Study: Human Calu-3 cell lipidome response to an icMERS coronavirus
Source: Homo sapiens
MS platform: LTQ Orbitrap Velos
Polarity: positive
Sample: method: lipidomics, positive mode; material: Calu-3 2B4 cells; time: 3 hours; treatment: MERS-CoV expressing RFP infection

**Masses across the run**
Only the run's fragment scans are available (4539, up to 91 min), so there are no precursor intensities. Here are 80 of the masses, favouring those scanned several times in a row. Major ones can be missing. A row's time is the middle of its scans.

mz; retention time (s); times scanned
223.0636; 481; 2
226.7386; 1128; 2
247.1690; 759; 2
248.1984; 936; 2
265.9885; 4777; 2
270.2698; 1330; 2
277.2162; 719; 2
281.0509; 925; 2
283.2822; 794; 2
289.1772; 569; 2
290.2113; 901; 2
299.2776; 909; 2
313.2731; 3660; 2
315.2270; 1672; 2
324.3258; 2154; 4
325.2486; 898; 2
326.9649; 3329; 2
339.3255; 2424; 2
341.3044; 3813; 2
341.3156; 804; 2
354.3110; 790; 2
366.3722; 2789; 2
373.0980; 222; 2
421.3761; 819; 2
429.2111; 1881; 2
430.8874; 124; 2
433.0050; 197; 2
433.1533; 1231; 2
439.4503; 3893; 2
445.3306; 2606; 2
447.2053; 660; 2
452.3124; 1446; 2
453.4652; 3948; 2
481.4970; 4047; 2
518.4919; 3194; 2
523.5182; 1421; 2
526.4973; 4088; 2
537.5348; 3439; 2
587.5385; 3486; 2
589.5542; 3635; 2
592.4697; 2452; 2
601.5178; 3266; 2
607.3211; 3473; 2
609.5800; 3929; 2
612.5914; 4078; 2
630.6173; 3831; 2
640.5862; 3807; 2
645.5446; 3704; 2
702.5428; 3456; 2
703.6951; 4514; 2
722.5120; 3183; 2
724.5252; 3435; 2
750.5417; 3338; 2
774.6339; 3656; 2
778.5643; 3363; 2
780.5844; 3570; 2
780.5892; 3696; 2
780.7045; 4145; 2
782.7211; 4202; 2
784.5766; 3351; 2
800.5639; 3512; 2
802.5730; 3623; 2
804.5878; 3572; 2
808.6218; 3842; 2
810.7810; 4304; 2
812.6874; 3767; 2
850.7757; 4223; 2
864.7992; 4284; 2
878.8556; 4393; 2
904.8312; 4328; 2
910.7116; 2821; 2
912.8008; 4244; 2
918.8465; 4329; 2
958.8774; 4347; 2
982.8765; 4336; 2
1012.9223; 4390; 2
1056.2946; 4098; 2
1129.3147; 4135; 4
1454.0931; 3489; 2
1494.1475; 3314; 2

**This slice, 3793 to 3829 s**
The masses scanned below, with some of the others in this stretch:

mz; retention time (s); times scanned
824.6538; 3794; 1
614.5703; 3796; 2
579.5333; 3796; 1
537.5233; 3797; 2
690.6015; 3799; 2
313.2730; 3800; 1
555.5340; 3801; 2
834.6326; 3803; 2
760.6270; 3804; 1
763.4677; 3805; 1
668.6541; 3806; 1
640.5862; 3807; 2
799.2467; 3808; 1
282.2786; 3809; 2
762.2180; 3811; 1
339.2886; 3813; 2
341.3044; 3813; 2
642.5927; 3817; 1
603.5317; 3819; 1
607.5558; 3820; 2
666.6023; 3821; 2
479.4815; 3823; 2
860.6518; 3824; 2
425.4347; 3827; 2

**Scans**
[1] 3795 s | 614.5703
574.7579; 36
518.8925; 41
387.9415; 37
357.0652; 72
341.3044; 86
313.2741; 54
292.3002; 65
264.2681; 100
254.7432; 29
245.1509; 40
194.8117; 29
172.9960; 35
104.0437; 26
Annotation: The ion is C37H76NO5+.

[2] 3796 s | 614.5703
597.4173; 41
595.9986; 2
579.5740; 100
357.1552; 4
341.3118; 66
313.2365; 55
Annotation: The ion is C37H76NO5+. Much of the strong signal is not assigned to this ion.

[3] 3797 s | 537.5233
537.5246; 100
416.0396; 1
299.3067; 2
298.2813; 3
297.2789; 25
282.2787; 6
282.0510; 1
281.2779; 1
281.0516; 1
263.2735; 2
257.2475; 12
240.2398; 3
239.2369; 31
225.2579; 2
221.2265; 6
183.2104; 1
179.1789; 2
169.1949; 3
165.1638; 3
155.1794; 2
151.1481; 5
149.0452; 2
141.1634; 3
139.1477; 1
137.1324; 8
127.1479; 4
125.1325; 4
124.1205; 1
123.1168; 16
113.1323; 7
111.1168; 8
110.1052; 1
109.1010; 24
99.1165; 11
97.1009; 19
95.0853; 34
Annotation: Formula candidates: C35H69O3+, score 0.88. If right, neutral C35H68O3, [M+H]+. Small ions: 123.1168 C9H15+, 109.1010 C8H13+, 99.1165 C7H15+, 97.1009 C7H13+, 95.0853 C7H11+.

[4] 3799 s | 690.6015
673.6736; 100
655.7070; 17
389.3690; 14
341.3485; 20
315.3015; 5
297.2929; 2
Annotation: The ion is C43H80NO5+. A better scan would help confirm this. Much of the strong signal is not assigned to this ion.

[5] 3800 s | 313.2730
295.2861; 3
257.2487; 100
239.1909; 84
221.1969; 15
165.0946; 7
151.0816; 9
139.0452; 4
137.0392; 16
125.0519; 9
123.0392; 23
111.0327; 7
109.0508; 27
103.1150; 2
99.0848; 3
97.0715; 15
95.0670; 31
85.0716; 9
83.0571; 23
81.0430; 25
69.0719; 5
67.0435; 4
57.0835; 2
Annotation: Best ion formula, uncertain: C19H37O3+.

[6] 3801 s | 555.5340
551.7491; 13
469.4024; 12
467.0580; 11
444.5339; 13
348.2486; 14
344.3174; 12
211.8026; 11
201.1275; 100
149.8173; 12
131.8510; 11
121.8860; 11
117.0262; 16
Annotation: Best ion formula, uncertain: C35H71O4+. A better scan would help confirm this.

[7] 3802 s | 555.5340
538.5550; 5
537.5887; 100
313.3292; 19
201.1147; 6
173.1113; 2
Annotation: Best ion formula, uncertain: C35H71O4+. A better scan would help confirm this. Much of the strong signal is not assigned to this ion.

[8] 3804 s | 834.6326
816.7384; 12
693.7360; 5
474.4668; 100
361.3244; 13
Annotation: The ion is C49H89NO7P+. Confidence 0.90. Likely class: Glycerophospholipids. A better scan would help confirm this.

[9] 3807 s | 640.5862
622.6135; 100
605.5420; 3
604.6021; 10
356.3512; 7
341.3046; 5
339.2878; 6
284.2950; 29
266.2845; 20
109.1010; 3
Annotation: The ion is C39H78NO5+. Much of the strong signal is not assigned to this ion.

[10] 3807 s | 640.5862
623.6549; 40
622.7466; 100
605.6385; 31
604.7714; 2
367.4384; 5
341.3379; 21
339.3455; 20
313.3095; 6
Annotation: Best ion formula, uncertain: C39H78NO5+. Much of the strong signal is not assigned to this ion.

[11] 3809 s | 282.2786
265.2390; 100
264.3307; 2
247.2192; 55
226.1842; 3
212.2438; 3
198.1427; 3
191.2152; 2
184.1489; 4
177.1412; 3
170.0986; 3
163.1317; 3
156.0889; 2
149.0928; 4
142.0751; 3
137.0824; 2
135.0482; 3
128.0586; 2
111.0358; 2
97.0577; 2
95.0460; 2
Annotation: Best ion formula, uncertain: C18H36NO+.

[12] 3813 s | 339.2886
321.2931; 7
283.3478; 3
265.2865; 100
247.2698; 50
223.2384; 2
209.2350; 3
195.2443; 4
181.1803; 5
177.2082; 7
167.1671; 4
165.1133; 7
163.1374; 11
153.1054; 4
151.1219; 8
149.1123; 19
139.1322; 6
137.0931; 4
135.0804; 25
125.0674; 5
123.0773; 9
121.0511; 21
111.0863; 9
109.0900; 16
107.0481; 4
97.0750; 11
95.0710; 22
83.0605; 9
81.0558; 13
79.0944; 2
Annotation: The ion is C21H39O3+. A better scan would help confirm this.

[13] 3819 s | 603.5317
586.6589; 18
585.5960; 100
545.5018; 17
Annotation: Best ion formula, uncertain: C39H71O4+. A better scan would help confirm this.

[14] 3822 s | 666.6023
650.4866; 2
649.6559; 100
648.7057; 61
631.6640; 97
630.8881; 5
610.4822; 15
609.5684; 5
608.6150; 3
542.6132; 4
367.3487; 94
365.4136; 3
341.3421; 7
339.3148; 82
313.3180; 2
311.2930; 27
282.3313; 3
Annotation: The ion is C41H80NO5+. A better scan would help confirm this. Much of the strong signal is not assigned to this ion.

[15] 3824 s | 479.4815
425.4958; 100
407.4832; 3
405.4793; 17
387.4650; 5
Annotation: Best ion formula, uncertain: C32H63O2+. A better scan would help confirm this. Much of the strong signal is not assigned to this ion.

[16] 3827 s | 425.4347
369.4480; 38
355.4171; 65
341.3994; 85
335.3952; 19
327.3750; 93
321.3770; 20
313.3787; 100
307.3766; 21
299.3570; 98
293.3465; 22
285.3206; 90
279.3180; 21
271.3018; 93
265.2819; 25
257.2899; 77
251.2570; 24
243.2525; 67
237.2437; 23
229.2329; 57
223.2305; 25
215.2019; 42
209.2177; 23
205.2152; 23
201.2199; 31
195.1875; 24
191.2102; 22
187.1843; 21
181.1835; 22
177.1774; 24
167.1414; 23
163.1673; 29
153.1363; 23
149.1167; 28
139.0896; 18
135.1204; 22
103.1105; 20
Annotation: Best ion formula, uncertain: C28H57O2+. Much of the strong signal is not assigned to this ion.

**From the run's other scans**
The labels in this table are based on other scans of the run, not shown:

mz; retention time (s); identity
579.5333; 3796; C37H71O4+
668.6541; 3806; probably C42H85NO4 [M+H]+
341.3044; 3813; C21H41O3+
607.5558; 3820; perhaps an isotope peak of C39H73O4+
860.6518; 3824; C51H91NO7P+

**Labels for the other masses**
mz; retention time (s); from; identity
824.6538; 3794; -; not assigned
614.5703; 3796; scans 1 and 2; probably C37H76NO5+
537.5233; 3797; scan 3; not assigned
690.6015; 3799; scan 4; probably C43H80NO5+ (the spectrum may be mixed)
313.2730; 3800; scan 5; tentatively C19H37O3+
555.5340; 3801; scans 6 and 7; tentatively C35H71O4+
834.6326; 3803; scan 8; probably C49H89NO7P+
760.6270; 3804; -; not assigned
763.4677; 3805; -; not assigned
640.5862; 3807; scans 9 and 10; probably C39H78NO5+ (the spectrum may be mixed)
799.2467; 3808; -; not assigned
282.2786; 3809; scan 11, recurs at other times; tentatively C18H36NO+ (perhaps background, or a peak's tail)
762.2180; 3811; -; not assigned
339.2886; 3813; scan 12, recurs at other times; probably C21H39O3+ (perhaps background, or a peak's tail)
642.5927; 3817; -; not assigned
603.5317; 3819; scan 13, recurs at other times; tentatively C39H71O4+ (perhaps background, or a peak's tail)
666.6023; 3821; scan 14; probably C41H80NO5+ (the spectrum may be mixed)
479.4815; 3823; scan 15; tentatively C32H63O2+ (the spectrum may be mixed)
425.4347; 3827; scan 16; tentatively C28H57O2+ (the spectrum may be mixed)